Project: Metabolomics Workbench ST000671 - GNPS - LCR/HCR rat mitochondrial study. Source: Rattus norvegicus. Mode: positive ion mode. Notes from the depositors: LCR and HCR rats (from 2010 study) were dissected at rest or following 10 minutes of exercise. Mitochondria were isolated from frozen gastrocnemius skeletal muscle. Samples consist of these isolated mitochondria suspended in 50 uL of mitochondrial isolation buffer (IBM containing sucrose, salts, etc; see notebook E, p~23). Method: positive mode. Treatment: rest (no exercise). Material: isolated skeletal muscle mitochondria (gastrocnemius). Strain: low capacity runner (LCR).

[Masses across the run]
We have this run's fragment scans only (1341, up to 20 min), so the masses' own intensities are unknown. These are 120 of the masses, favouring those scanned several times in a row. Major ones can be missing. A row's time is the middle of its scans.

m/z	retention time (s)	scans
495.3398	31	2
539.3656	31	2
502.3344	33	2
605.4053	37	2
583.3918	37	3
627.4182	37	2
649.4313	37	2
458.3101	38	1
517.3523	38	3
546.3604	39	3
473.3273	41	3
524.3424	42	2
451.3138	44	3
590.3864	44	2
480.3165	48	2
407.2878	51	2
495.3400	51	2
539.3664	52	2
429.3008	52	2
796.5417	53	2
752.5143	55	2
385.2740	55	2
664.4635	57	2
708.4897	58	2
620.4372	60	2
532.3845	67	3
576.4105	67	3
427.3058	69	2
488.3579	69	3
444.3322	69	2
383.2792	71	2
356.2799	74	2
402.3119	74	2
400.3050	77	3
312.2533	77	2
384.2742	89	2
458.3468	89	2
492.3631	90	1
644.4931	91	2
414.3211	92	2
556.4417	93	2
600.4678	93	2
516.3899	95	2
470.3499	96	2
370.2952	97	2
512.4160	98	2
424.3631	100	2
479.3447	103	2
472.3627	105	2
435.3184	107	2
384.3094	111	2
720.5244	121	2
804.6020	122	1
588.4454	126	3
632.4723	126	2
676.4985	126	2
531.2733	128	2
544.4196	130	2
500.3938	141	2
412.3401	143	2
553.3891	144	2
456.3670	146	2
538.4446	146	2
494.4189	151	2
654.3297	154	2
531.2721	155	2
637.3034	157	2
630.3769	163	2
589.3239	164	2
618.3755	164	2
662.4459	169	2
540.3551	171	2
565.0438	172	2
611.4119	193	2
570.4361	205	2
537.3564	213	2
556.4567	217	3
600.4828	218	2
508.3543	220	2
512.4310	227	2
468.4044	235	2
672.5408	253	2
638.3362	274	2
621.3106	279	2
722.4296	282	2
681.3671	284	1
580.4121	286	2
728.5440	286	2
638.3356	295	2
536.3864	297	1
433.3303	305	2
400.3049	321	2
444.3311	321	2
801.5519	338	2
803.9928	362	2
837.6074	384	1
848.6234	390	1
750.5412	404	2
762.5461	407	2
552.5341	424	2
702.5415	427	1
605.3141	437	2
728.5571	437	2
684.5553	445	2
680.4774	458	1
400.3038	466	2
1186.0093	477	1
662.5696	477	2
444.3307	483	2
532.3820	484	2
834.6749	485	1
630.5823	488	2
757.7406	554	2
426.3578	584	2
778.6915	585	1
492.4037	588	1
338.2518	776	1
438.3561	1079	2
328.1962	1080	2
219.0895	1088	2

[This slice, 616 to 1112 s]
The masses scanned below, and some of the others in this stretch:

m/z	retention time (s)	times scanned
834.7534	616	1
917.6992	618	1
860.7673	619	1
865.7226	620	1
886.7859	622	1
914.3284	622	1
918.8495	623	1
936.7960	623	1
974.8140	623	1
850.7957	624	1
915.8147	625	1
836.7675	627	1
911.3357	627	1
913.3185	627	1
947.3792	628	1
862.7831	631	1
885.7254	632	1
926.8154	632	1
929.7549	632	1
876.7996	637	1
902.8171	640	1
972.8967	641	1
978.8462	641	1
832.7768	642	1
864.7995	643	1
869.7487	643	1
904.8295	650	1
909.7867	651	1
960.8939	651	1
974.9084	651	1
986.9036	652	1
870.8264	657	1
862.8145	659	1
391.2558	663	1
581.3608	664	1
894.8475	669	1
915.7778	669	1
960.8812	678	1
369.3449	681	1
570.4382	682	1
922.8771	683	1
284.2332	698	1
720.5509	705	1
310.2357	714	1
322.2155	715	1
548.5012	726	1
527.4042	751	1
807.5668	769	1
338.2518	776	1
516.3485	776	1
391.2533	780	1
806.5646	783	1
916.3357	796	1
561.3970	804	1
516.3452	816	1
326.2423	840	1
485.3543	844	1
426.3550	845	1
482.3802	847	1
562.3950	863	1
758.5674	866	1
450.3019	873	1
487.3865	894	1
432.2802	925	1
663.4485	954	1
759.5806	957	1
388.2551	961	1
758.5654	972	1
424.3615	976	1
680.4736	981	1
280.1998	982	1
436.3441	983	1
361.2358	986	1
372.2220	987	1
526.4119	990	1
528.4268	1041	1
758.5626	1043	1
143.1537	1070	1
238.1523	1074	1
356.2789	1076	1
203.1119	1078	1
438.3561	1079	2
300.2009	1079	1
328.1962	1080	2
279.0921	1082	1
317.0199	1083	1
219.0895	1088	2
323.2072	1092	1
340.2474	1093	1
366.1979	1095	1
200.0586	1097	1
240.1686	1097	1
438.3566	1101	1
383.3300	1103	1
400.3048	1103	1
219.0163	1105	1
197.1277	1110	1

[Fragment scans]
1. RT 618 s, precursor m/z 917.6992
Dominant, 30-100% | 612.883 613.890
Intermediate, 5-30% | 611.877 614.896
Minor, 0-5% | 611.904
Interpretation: Ion formula C57H98KO6+; adduct and structure open. This ion alone may not settle the call. Some main peaks are unassigned, so the spectrum may be mixed.

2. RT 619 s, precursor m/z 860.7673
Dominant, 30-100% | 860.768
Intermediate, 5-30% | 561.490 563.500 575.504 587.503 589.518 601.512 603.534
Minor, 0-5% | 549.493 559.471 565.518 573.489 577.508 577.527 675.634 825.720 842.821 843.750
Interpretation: Ion formula C54H102NO6+; adduct and structure open. Confidence 1.00. Likely class: Glycerolipids.
Peak assignments:
860.768 precursor
603.534 C39H71O4+
589.518 C38H69O4+
587.503 C38H67O4+
575.504 C37H67O4+
573.489 C37H65O4+
565.518 C36H69O4+
563.500 C36H67O4+
561.490 C36H65O4+
559.471 C36H63O4+

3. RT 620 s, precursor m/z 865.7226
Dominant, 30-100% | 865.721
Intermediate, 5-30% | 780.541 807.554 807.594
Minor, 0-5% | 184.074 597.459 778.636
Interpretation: Ion formula C54H98NaO6+; adduct and structure open. This ion alone may not settle the call.

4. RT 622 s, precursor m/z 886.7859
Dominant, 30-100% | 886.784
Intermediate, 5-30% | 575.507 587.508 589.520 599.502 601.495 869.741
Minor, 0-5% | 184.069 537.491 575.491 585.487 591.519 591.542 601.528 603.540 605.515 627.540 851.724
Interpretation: Ion formula C56H104NO6+; adduct and structure open. Confidence 0.98.
Peak assignments:
886.784 precursor
605.515 C38H69O5+
599.502 C39H67O4+
589.520 C38H69O4+
585.487 C38H65O4+
575.507 C37H67O4+

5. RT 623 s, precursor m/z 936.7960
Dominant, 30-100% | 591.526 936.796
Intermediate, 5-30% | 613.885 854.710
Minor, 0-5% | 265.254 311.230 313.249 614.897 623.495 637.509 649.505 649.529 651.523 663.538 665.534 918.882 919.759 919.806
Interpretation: Ion formula C60H106NO6+; adduct and structure open. Confidence 1.00.
Peak assignments:
936.796 precursor
854.710 C58H94O4+•
663.538 C44H71O4+
637.509 C41H67NO4+•
591.526 C37H69NO4+•

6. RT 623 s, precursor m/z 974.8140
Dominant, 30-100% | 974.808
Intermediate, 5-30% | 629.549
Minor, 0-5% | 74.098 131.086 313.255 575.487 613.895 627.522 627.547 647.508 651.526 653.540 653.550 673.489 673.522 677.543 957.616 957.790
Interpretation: Mass differences fit NH3 to 957.790. Fragments with one fitting formula: 131.086 C10H11+.

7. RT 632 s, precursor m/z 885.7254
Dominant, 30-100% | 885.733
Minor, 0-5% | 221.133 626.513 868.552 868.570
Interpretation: Ion formula probably C54H102KO6+. This ion alone may not settle the call.

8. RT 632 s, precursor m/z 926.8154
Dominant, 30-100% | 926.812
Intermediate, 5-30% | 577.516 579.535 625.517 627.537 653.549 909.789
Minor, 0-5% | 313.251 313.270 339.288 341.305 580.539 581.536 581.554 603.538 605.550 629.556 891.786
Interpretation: Level 3: TG 56:5 | C59H104O6 | [M+NH4]+.
Peak assignments:
926.812 precursor
909.789 C59H105O6+ (NH3 lost)
891.786 C59H103O5+ (H2O + NH3 lost)
653.549 C43H73O4+
627.537 C41H71O4+
625.517 C41H69O4+
605.550 C39H73O4+
603.538 C39H71O4+
579.535 C37H71O4+
577.516 C37H69O4+
341.305 C21H41O3+
339.288 C21H39O3+
313.251 C22H33O+

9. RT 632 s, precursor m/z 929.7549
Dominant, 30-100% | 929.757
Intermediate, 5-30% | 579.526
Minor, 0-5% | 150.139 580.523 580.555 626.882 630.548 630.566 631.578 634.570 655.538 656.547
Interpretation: Ion formula probably C59H102NaO6+. This ion alone may not settle the call.

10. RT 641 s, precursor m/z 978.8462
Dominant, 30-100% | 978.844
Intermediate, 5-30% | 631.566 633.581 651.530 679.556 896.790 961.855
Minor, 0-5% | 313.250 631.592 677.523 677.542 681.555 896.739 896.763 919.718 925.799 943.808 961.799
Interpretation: Ion formula C63H112NO6+; adduct and structure open. Confidence 1.00. Likely class: Glycerolipids.
Peak assignments:
978.844 precursor
943.808 C63H107O5+ (H2O + NH3 lost)
925.799 C63H105O4+ (2 H2O + NH3 lost)
896.790 C61H102NO3+
896.763 C61H100O4+•
679.556 C44H73NO4+•
677.542 C44H71NO4+•
633.581 C41H77O4+
631.566 C41H75O4+

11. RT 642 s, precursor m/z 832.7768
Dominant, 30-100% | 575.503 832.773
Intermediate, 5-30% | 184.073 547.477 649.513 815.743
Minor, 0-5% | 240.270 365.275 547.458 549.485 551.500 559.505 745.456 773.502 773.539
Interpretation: Likely formula C53H98O5 ([M+NH4]+, ion C53H102NO5+). Confidence 0.85. Likely class: Glycerolipids.
Peak assignments:
832.773 precursor
575.503 C37H67O4+
549.485 C35H65O4+

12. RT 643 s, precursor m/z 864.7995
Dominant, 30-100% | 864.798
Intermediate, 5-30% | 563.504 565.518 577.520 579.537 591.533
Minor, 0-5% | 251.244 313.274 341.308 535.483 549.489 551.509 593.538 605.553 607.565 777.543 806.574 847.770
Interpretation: Lipid: TG 51:1 (C54H102O6, [M+NH4]+).
Peak assignments:
864.798 precursor
607.565 C39H75O4+
605.553 C39H73O4+
591.533 C38H71O4+
579.537 C37H71O4+
577.520 C37H69O4+
565.518 C36H69O4+
563.504 C36H67O4+
549.489 C35H65O4+

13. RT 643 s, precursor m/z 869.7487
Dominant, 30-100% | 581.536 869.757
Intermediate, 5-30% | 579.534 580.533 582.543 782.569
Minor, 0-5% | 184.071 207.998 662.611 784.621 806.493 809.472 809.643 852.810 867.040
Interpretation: Elutes with scan 12, and the two masses fit one molecule, C54H102O6, as [M+NH4]+ there and [M+Na]+ here. So this ion is probably C54H102NaO6+.

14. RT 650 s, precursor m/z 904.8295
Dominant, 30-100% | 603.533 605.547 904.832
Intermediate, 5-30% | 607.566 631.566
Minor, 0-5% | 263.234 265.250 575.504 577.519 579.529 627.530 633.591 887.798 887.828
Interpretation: triacylglycerol; TG 54:2; C57H106O6; [M+NH4]+.
Peak assignments:
904.832 precursor
631.566 C41H75O4+
607.566 C39H75O4+
605.547 C39H73O4+
603.533 C39H71O4+
577.519 C37H69O4+
575.504 C37H67O4+

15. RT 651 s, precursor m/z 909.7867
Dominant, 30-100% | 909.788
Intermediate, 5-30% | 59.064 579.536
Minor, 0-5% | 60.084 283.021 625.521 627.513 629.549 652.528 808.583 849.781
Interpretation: Comes out with scan 14, and the two masses fit one molecule, C57H106O6, as [M+NH4]+ there and [M+Na]+ here. So this ion is probably C57H106NaO6+.
Peak assignments:
909.788 precursor
625.521 C39H70NaO4+

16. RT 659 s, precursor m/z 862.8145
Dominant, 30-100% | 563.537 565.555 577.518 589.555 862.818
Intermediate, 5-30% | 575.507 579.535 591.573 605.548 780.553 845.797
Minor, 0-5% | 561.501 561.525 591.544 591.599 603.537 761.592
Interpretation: Level 3: C55H104O5 | [M+NH4]+ | TG O-52:2 or isomer. Sum composition; the individual chains are not resolved.
Peak assignments:
862.818 precursor
845.797 C55H105O5+ (NH3 lost)
589.555 C39H73O3+
577.518 C37H69O4+
565.555 C37H73O3+
563.537 C37H71O3+
561.525 C37H69O3+

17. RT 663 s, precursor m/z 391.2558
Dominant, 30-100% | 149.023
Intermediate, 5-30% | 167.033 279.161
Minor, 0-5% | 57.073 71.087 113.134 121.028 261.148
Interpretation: Tentative formulas, best first: C22H35N2O4+ 0.15.

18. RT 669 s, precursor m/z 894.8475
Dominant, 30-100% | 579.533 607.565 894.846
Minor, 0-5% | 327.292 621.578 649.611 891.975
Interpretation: [M+NH4]+ of TG 53:0, C56H108O6 (rule-based lipid annotation).
Peak assignments:
894.846 precursor
607.565 C39H75O4+
579.533 C37H71O4+

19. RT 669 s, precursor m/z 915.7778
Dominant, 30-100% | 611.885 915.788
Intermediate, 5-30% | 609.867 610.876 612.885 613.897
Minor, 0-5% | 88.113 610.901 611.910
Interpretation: Comes out with scan 18, and together they fit one molecule, C56H108O6, as [M+NH4]+ there and [M+K]+ here. So this ion is probably C56H108KO6+.

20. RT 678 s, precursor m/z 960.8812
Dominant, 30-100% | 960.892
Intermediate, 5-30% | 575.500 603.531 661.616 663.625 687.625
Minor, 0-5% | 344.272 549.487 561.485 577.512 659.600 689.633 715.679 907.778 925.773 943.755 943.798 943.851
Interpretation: Ion formula probably C61H116NO6+. What was isolated is the M+2 isotope of that ion. Confidence 0.78.

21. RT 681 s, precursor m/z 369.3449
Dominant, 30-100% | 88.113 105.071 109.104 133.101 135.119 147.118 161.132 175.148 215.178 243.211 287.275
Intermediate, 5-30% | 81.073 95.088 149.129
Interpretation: Tentative formulas, best first: C22H45N2O2+ 0.28. Fragments with one fitting formula: 161.132 C12H17+, 147.118 C11H15+, 133.101 C10H13+, 105.071 C8H9+, 88.113 C5H14N+.

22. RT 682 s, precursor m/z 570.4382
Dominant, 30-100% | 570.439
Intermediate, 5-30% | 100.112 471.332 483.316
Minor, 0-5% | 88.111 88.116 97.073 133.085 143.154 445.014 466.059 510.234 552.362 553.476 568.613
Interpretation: Fragments with one fitting formula: 143.154 C8H19N2+, 100.112 C6H14N+.

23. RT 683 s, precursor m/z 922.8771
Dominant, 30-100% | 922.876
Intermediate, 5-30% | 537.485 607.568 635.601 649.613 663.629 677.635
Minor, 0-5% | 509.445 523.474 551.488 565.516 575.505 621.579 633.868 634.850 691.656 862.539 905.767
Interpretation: Ion formula C58H116NO6+; adduct and structure open. Confidence 1.00. Likely class: Glycerolipids.
Peak assignments:
922.876 precursor
691.656 C45H87O4+
663.629 C43H83O4+
649.613 C42H81O4+
635.601 C41H79O4+
621.579 C40H77O4+
607.568 C39H75O4+
565.516 C36H69O4+
537.485 C34H65O4+
523.474 C33H63O4+

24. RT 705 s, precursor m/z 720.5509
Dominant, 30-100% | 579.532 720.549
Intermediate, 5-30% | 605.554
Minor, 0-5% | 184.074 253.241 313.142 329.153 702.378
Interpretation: Fragments are those of a phosphatidylethanolamine. Mass fits PE 34:0, C39H78NO8P, as [M+H]+. Only the total of carbons and double bonds is known.
Peak assignments:
720.549 precursor
579.532 C37H71O4+

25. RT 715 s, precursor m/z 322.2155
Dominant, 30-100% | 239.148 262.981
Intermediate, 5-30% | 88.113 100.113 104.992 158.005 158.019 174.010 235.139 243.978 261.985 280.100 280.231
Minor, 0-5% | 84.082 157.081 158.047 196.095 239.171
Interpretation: Fragments with one fitting formula: 100.113 C6H14N+, 88.113 C5H14N+.

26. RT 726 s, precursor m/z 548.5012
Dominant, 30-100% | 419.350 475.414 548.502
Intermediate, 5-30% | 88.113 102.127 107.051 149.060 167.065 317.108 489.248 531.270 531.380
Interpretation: Likely Irganox 1076, CCCCCCCCCCCCCCCCCCOC(=O)CCc1cc(C(C)(C)C)c(O)c(C(C)(C)C)c1 or a close isomer (C35H62O3, [M+NH4]+). Confidence 0.84.
Peak assignments:
548.502 precursor
475.414 C31H55O3+ (C4H11N lost)
419.350 C27H47O3+
149.060 C9H9O2+
Candidates for C35H62O3 [M+NH4]+, with the chance of each:
Irganox 1076, CCCCCCCCCCCCCCCCCCOC(=O)CCc1cc(C(C)(C)C)c(O)c(C(C)(C)C)c1, p=37%
octadecyl 3-(2,3-ditert-butyl-4-hydroxyphenyl)propanoate, CCCCCCCCCCCCCCCCCCOC(=O)CCc1ccc(O)c(C(C)(C)C)c1C(C)(C)C, p=3%
not listed, p=60%

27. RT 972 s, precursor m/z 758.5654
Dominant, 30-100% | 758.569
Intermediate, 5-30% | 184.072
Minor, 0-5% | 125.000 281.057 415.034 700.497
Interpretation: Fragments are those of a phosphatidylcholine. Mass fits PC 34:2, C42H80NO8P, as [M+H]+.
Peak assignments:
758.569 precursor
281.057 C13H14O5P+
125.000 C2H6O4P+

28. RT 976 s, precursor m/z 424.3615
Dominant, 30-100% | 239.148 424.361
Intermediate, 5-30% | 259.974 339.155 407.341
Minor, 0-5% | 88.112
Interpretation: [M+NH4]+ of C22H46O6; a weak lead is Laureth-5, CCCCCCCCCCCCOCCOCCOCCOCCOCCO or something close to it.

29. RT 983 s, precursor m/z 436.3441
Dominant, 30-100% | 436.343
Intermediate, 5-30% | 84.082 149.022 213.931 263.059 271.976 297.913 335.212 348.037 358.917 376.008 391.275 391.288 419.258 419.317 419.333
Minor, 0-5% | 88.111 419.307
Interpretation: Mass differences fit NH3 to 419.317, C2H7N to 391.288. Fragments with one fitting formula: 88.111 C5H14N+, 84.082 C5H10N+.

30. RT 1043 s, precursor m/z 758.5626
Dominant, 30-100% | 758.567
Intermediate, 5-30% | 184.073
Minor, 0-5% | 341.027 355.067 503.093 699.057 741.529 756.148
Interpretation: Tentative formulas, best first: C42H81NO8P+ 0.09.

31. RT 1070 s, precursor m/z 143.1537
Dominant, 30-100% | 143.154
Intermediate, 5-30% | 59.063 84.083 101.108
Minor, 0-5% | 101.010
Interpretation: Likely formula C8H18N2 ([M+H]+, ion C8H19N2+).

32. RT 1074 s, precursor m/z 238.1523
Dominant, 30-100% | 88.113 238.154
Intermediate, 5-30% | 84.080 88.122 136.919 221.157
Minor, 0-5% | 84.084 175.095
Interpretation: Fragments with one fitting formula: 88.113 C5H14N+, 84.080 C5H10N+.

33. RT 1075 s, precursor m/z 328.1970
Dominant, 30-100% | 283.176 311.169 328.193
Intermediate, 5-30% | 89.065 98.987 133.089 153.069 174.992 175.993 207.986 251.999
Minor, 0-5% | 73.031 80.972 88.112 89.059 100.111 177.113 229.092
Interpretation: Tentative formulas, best first: C13H30NO8+ 0.34. Mass differences fit CH3NO to 283.176.

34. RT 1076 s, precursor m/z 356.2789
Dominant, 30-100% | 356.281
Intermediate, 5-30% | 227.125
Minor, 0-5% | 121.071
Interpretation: Ion formula C20H38NO4+; adduct and structure open. A better scan would help confirm this.

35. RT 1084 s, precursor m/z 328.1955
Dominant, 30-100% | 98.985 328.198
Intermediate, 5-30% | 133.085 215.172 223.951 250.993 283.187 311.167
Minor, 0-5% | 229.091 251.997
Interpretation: Ion formula probably C13H30NO8+. A better scan would help confirm this.

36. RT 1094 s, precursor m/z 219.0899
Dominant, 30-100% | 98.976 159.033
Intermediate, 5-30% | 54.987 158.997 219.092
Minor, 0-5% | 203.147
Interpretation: Reads as metal adduct ion. Confidence 0.71.

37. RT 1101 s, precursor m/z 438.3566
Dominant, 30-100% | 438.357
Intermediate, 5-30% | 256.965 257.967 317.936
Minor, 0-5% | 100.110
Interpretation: Ion formula probably C26H48NO4+.

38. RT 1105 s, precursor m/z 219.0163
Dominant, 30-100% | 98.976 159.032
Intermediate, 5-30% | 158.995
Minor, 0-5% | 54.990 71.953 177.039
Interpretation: Reads as metal adduct ion. Confidence 0.66.

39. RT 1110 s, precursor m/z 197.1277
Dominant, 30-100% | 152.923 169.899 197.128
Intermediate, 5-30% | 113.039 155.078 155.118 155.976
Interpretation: Ion formula probably C10H17N2O2+. The call may need more than this one scan.

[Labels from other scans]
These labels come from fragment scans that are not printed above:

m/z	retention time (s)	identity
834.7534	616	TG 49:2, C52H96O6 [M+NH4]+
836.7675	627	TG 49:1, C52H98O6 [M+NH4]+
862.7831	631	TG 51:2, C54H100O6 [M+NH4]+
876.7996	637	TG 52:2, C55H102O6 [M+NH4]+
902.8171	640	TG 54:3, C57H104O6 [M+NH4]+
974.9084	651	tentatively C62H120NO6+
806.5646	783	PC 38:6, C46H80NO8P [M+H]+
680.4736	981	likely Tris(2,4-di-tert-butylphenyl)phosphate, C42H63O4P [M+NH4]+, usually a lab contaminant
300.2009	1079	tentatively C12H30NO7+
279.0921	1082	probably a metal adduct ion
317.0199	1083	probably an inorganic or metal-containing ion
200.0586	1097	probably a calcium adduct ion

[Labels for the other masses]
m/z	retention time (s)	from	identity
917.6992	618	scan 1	probably C57H98KO6+ (the spectrum may be mixed)
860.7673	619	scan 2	C54H102NO6+
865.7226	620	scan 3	probably C54H98NaO6+
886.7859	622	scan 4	C56H104NO6+
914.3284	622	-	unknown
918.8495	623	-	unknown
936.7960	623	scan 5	C60H106NO6+
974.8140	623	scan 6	unknown
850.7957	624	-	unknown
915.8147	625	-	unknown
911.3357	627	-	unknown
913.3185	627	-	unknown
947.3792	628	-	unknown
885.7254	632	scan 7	tentatively C54H102KO6+
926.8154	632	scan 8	TG 56:5, C59H104O6 [M+NH4]+
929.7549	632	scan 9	tentatively C59H102NaO6+
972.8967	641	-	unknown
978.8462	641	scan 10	C63H112NO6+
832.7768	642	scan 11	probably C53H98O5 [M+NH4]+
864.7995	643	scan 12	TG 51:1, C54H102O6 [M+NH4]+
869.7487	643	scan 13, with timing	probably [M+Na]+ of the molecule that gives 864.7995 (TG 51:1)
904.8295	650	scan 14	TG 54:2, C57H106O6 [M+NH4]+
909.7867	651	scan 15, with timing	probably [M+Na]+ of the molecule that gives 904.8295 (TG 54:2)
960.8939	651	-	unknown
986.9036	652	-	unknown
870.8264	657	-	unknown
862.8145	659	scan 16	tentatively TG O-52:2 or an isomer, C55H104O5 [M+NH4]+
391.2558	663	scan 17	unknown
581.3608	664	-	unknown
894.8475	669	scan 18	TG 53:0, C56H108O6 [M+NH4]+
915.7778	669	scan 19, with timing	probably [M+K]+ of the molecule that gives 894.8475 (TG 53:0)
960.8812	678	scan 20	perhaps an isotope peak of C61H116NO6+
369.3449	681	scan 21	unknown
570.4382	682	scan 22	unknown
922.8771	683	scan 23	C58H116NO6+
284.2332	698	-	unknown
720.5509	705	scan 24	PE 34:0, C39H78NO8P [M+H]+
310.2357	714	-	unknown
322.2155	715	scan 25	unknown
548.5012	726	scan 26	likely Irganox 1076 or an isomer, C35H62O3 [M+NH4]+, usually a lab contaminant
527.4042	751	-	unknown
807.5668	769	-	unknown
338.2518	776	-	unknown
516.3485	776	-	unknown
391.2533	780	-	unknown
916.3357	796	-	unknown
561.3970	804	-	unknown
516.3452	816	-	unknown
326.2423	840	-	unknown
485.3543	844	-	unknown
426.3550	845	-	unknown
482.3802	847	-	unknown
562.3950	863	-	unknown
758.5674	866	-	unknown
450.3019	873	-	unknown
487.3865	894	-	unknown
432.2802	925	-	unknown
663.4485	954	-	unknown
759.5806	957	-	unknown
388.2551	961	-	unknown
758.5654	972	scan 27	PC 34:2, C42H80NO8P [M+H]+
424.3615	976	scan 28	tentatively Laureth-5 or an isomer, C22H46O6 [M+NH4]+, usually a lab contaminant
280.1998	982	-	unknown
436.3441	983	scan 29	unknown
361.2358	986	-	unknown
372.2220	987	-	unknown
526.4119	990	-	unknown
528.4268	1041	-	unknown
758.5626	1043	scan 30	unknown
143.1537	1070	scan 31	probably C8H18N2 [M+H]+
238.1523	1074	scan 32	unknown
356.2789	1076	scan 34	probably C20H38NO4+, in a PEG-type series, so probably a contaminant
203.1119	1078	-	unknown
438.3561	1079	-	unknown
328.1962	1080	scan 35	tentatively C13H30NO8+
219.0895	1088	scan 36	probably a metal adduct ion
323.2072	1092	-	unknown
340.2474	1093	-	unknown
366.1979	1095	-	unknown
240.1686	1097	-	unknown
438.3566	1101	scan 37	tentatively C26H48NO4+
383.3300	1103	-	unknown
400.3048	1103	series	probably a PEG-type polymer or detergent, in a series 44.026 Da apart in neutral mass
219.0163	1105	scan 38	probably a metal adduct ion
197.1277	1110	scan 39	tentatively C10H17N2O2+

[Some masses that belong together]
- At 643 s, 2 masses probably come from one molecule, TG 51:1 (C54H102O6): 864.7995 [M+NH4]+ and 869.7487 [M+Na]+.
- At 650 s, 2 masses probably come from one molecule, TG 54:2 (C57H106O6): 904.8295 [M+NH4]+ and 909.7867 [M+Na]+.
- At 669 s, 2 masses probably come from one molecule, TG 53:0 (C56H108O6): 894.8475 [M+NH4]+ and 915.7778 [M+K]+.